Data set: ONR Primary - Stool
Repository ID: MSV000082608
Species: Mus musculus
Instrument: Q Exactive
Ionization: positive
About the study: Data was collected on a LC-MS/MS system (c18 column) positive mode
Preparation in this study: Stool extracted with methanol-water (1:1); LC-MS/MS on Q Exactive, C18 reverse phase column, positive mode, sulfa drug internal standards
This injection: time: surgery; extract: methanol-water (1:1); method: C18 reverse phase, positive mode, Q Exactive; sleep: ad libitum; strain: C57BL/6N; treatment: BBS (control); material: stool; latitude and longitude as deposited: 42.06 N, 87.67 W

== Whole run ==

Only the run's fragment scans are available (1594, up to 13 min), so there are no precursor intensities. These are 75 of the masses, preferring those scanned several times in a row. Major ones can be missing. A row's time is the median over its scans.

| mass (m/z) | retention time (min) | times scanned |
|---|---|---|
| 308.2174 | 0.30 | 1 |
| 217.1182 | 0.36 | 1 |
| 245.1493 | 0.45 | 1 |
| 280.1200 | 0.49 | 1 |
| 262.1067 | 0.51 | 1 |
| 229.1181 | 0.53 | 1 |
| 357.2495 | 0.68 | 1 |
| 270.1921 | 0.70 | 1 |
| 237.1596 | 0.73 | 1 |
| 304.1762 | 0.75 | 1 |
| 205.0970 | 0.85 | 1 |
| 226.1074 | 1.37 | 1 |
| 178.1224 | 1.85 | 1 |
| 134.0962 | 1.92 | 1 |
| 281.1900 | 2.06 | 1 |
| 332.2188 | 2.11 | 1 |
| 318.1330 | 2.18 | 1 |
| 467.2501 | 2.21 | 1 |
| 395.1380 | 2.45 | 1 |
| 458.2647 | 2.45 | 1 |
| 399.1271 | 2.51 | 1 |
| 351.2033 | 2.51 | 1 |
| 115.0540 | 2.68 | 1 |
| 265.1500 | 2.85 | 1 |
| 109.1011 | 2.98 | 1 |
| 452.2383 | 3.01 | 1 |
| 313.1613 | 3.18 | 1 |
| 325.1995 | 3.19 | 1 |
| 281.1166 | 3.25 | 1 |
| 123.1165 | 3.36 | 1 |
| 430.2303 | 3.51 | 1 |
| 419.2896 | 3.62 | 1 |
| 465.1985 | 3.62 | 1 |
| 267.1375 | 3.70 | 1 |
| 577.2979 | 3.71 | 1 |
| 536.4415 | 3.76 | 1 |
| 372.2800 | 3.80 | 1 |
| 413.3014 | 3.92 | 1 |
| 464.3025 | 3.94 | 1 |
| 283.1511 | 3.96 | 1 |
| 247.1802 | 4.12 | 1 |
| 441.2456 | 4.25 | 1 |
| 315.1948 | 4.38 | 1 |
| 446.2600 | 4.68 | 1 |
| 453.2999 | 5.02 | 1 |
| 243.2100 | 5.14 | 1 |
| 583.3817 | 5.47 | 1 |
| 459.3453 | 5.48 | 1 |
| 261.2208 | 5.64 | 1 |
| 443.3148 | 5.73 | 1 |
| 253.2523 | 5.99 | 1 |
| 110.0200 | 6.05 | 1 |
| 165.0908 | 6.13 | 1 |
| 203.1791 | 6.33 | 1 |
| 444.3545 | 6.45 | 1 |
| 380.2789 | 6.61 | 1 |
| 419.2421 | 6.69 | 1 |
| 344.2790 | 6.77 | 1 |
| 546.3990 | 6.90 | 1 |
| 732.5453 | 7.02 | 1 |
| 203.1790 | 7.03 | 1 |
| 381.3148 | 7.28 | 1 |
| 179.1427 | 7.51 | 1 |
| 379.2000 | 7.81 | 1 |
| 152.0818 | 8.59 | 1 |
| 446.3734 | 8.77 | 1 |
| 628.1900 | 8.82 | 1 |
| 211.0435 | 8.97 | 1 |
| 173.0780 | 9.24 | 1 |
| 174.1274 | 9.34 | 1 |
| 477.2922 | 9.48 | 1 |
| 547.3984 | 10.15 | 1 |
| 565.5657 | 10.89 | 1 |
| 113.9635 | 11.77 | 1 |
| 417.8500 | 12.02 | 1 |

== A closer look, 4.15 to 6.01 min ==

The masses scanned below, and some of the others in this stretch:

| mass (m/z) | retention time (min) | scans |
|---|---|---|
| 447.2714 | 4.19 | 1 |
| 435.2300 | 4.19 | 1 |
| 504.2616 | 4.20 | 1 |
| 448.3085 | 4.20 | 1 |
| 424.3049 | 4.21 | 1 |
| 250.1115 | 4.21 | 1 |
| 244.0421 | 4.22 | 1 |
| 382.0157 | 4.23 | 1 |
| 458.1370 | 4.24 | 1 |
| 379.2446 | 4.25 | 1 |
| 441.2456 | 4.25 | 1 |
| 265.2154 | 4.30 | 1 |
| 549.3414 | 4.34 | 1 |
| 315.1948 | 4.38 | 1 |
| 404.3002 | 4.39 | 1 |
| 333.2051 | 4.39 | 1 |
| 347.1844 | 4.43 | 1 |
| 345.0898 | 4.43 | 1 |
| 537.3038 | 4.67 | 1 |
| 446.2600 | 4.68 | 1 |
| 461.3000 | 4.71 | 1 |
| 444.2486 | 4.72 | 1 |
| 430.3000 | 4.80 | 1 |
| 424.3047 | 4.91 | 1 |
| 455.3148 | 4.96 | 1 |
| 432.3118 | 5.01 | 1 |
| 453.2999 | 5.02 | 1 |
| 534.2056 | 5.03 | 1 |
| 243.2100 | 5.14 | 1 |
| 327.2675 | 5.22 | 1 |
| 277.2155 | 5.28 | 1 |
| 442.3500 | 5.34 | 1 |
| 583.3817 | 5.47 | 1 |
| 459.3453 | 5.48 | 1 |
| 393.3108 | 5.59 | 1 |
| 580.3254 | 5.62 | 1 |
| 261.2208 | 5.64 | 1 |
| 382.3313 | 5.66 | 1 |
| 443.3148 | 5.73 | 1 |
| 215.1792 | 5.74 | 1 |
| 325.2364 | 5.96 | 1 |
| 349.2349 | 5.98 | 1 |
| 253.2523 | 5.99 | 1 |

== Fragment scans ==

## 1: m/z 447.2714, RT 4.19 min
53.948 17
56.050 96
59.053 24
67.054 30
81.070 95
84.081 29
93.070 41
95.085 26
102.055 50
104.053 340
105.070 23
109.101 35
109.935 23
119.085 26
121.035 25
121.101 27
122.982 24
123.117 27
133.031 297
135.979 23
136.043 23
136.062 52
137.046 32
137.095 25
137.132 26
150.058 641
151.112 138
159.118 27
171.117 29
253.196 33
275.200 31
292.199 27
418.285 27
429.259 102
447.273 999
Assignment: Likely formula C24H40O6 ([M+Na]+, ion C24H40NaO6+). Much of the strong signal is not assigned to this ion.

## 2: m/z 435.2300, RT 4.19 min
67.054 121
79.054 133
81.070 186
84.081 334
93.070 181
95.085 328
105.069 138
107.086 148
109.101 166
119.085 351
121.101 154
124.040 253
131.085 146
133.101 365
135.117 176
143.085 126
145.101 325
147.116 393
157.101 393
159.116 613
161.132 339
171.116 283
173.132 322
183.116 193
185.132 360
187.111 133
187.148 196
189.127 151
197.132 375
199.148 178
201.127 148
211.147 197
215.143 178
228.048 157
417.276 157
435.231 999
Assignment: Tentative formulas, best first: C23H35N2O4S+ 0.71. Top candidate: [M+H]+ of C23H34N2O4S. Under C23H35N2O4S+: fragment formulas: 228.048 C13H10NOS+, 215.143 C15H19O+, 211.147 C16H19+, 201.127 C14H17O+, 199.148 C15H19+, 197.132 C15H17+, 189.127 C13H17O+, 187.148 C14H19+, 187.111 C13H15O+, 185.132 C14H17+, 183.116 C14H15+, 173.132 C13H17+, 171.116 C13H15+, 161.132 C12H17+, 159.116 C12H15+, 157.101 C12H13+, 147.116 C11H15+, 145.101 C11H13+, 143.085 C11H11+, 135.117 C10H15+, 133.101 C10H13+, 131.085 C10H11+, 124.040 C6H6NO2+, 121.101 C9H13+, 119.085 C9H11+, 109.101 C8H13+, 107.086 C8H11+, 105.069 C8H9+, 95.085 C7H11+, 93.070 C7H9+, 84.081 C5H10N+, 81.070 C6H9+, 79.054 C6H7+, 67.054 C5H7+. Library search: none.

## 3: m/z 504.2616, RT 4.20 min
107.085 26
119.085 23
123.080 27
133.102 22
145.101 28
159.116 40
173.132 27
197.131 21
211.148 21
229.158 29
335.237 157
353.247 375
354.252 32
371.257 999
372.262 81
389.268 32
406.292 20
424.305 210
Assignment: Best ion formula, uncertain: C24H42NO8S+. Much of the strong signal is not assigned to this ion.

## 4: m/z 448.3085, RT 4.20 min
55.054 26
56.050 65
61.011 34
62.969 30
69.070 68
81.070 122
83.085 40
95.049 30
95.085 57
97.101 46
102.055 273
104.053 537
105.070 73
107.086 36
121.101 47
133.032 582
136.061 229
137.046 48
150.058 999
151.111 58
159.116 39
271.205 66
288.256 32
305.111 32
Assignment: Tentative formulas, best first: C23H46NO5S+ 0.57. Top candidate: [M+H]+ of C23H45NO5S. Under C23H46NO5S+: assigned product ions: 151.111 C10H15O+, 150.058 C5H12NO2S+, 136.061 C4H10NO4+, 133.032 C5H9O2S+, 121.101 C9H13+, 105.070 C8H9+, 104.053 C4H10NS+, 102.055 C4H8NO2+, 97.101 C7H13+, 95.085 C7H11+, 81.070 C6H9+, 69.070 C5H9+, 56.050 C3H6N+. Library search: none.

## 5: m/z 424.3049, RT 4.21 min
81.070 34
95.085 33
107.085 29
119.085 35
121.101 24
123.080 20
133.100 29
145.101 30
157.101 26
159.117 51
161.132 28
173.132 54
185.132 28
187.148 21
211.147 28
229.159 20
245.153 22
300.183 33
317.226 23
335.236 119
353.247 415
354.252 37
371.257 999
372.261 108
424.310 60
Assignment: Likely 3-Dehydrocholic acid, CC(CCC(=O)O)C1CCC2C3C(O)CC4CC(=O)CCC4(C)C3CC(O)C12C or a close isomer (C24H38O5, [M+NH4]+). Estimated probability 0.82. Class: Steroids and steroid derivatives.
Peaks:
159.117 C12H15+
173.132 C13H17+
335.236 C24H31O+
353.247 C24H33O2+
371.257 C24H35O3+
424.310 C24H42NO5+ precursor
Candidates for C24H38O5 [M+NH4]+, with the chance of each:
3-Dehydrocholic acid, CC(CCC(=O)O)C1CCC2C3C(O)CC4CC(=O)CCC4(C)C3CC(O)C12C 26%
6alpha,7alpha-Dihydroxy-3-oxo-5beta-cholan-24-oic Acid, CC(CCC(=O)O)C1CCC2C3C(O)C(O)C4CC(=O)CCC4(C)C3CCC12C 6%
6beta,12alpha-Dihydroxy-3-oxo-5beta-cholan-24-oic Acid, CC(CCC(=O)O)C1CCC2C3CC(O)C4CC(=O)CCC4(C)C3CC(O)C12C 5%
CC(CCC(=O)O)C1CCC2C3CCC4CC(O)CC(=O)C4(C)C3CC(O)C12C 5%
not listed 58%

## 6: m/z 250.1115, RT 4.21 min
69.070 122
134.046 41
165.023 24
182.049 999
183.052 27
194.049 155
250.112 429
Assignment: Tentatively N-(3-methylbut-2-enyl)-2-methylsulfanyl-7H-purin-6-amine, CSc1nc(NCC=C(C)C)c2[nH]cnc2n1 (C11H15N5S, [M+H]+). Estimated probability 0.62.
Peaks:
69.070 C5H9+
134.046 C5H4N5+
182.049 C6H8N5S+
194.049 C7H8N5S+
250.112 C11H16N5S+ precursor
Candidates for C11H15N5S [M+H]+, with the chance of each:
N-(3-methylbut-2-enyl)-2-methylsulfanyl-7H-purin-6-amine, CSc1nc(NCC=C(C)C)c2[nH]cnc2n1 62%
not listed 38%

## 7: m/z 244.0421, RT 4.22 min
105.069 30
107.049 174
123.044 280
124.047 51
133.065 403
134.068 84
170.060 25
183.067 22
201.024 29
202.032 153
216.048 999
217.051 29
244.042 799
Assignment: Best ion formula, uncertain: C13H10NO2S+. Estimated probability 0.78.
Peaks:
107.049 C7H7O+
123.044 C7H7O2+
202.032 C11H8NOS+
216.048 C12H10NOS+
244.042 C13H10NO2S+ precursor

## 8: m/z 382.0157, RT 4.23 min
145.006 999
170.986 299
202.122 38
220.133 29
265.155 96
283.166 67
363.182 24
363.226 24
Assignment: Likely 5'-Carboxy meloxicam, CN1C(C(=O)Nc2ncc(C(=O)O)s2)=C(O)c2ccccc2S1(=O)=O (C14H11N3O6S2, [M+H]+). Estimated probability 0.80.
Peaks:
145.006 C4H5N2O2S+ (piece *Nc1ncc(C(=O)O)s1)
170.986 C5H3N2O3S+ (piece *C(=O)Nc1ncc(C(=O)O)s1)
Candidates for C14H11N3O6S2 [M+H]+, with the chance of each:
5'-Carboxy meloxicam, CN1C(C(=O)Nc2ncc(C(=O)O)s2)=C(O)c2ccccc2S1(=O)=O 80%
not listed 20%

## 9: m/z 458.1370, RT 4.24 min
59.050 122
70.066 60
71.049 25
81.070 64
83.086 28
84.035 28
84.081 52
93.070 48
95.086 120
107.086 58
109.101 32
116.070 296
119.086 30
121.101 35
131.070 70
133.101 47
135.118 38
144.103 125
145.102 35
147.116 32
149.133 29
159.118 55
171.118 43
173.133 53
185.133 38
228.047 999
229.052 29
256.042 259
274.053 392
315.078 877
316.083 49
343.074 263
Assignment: Low-mass fragments fit 173.133 C13H17+, 131.070 C6H11O3+, 116.070 C5H10NO2+, 107.086 C8H11+, 95.086 C7H11+, 84.081 C5H10N+, 81.070 C6H9+, 70.066 C4H8N+, 59.050 C3H7O+. Tentative formulas, best first: C22H24N3O6S+ 0.42. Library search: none.

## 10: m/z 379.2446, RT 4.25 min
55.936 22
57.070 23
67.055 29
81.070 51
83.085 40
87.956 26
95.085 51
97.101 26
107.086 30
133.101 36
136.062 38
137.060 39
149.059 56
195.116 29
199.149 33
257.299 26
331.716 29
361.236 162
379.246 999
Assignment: Best ion formula, uncertain: C20H36NaO5+. Estimated probability 0.68.
Peaks:
57.070 C4H9+
67.055 C5H7+
81.070 C6H9+
83.085 C6H11+
95.085 C7H11+
97.101 C7H13+
107.086 C8H11+
133.101 C10H13+
137.060 C8H9O2+
149.059 C9H9O2+
195.116 C15H15+
361.236 C20H34NaO4+
379.246 C20H36NaO5+ precursor

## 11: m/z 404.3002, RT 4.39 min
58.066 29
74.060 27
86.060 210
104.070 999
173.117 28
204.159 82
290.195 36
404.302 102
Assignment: Best ion formula, uncertain: C21H42NO6+. This ion alone may not settle the call. Estimated probability 0.61.
Peaks:
204.159 C10H22NO3+
404.302 C21H42NO6+ precursor

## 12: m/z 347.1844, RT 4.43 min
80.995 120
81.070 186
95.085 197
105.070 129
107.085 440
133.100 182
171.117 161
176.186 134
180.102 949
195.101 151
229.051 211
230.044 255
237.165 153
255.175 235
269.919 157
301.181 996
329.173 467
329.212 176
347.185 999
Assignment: Ion formula C20H27O5+; adduct and structure open. Estimated probability 0.99.
Peaks:
81.070 C6H9+
95.085 C7H11+
105.070 C8H9+
107.085 C8H11+
133.100 C10H13+
171.117 C13H15+
195.101 C11H15O3+
237.165 C18H21+
255.175 C18H23O+
301.181 C19H25O3+
329.173 C20H25O4+
347.185 C20H27O5+ precursor

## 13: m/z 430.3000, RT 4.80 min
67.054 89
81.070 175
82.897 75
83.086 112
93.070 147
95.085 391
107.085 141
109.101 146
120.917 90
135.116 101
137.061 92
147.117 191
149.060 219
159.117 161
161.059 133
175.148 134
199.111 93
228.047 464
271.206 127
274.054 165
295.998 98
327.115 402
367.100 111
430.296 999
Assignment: Low-mass fragments fit 159.117 C12H15+, 147.117 C11H15+, 135.116 C10H15+, 109.101 C8H13+, 107.085 C8H11+, 95.085 C7H11+, 93.070 C7H9+, 83.086 C6H11+, 81.070 C6H9+, 67.054 C5H7+. Formula: undetermined. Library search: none.

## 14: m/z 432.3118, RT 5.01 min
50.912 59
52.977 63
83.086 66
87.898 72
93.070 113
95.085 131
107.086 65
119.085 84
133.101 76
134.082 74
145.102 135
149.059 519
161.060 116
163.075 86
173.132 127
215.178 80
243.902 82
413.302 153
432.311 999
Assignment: Low-mass fragments fit 173.132 C13H17+, 145.102 C11H13+, 134.082 C5H12NO3+, 133.101 C10H13+, 119.085 C9H11+, 107.086 C8H11+, 95.085 C7H11+, 93.070 C7H9+, 83.086 C6H11+. Tentative formulas, best first: C26H42NO4+ 0.29. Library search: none.

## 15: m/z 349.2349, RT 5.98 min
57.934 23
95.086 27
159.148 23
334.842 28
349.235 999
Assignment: Best ion formula, uncertain: C21H33O4+. This scan alone may not settle the call.

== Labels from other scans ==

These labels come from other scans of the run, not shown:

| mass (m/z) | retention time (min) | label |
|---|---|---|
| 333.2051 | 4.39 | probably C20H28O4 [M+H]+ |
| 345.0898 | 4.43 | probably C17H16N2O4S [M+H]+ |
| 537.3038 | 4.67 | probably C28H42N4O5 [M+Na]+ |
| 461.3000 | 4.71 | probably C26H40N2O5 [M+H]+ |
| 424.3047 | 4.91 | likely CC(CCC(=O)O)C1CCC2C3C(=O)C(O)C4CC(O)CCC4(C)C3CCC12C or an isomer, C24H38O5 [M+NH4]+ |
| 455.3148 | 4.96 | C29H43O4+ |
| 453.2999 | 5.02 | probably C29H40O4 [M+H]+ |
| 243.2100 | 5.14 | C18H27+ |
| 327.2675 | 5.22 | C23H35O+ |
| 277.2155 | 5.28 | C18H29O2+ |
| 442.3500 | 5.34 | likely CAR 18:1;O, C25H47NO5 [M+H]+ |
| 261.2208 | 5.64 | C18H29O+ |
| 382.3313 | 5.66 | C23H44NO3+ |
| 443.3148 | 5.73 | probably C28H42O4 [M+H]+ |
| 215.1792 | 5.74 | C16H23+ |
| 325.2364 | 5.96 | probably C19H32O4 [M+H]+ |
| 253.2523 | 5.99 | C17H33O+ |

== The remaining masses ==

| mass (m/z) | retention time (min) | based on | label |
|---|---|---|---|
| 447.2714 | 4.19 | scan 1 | probably C24H40O6 [M+Na]+ (the spectrum may be mixed) |
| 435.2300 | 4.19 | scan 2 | unknown |
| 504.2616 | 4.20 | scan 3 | tentatively C24H42NO8S+ (the spectrum may be mixed) |
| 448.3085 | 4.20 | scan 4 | unknown |
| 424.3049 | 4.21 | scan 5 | likely 3-Dehydrocholic acid or an isomer, C24H38O5 [M+NH4]+ |
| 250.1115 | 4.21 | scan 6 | tentatively N-(3-methylbut-2-enyl)-2-methylsulfanyl-7H-purin-6-amine, C11H15N5S [M+H]+ |
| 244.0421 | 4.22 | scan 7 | tentatively C13H10NO2S+ |
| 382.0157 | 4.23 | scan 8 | likely 5'-Carboxy meloxicam, C14H11N3O6S2 [M+H]+ |
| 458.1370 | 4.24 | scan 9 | unknown |
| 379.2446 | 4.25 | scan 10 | tentatively C20H36NaO5+ |
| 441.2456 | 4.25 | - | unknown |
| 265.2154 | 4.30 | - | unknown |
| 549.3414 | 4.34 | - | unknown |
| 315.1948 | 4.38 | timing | probably [M+H-H2O]+ of the molecule that gives 333.2051 (C20H28O4) |
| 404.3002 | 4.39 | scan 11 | tentatively C21H42NO6+ |
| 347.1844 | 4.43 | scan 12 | C20H27O5+ |
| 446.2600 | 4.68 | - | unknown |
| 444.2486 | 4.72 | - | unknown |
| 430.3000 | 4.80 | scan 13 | unknown |
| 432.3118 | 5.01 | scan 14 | unknown |
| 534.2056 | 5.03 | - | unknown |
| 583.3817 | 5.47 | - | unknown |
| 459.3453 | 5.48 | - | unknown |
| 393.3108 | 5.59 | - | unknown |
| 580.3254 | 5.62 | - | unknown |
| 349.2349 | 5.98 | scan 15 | tentatively C21H33O4+ |

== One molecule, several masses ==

- At 4.39 min, 2 masses probably come from one molecule, C20H28O4: 333.2051 [M+H]+ and 315.1948 [M+H-H2O]+.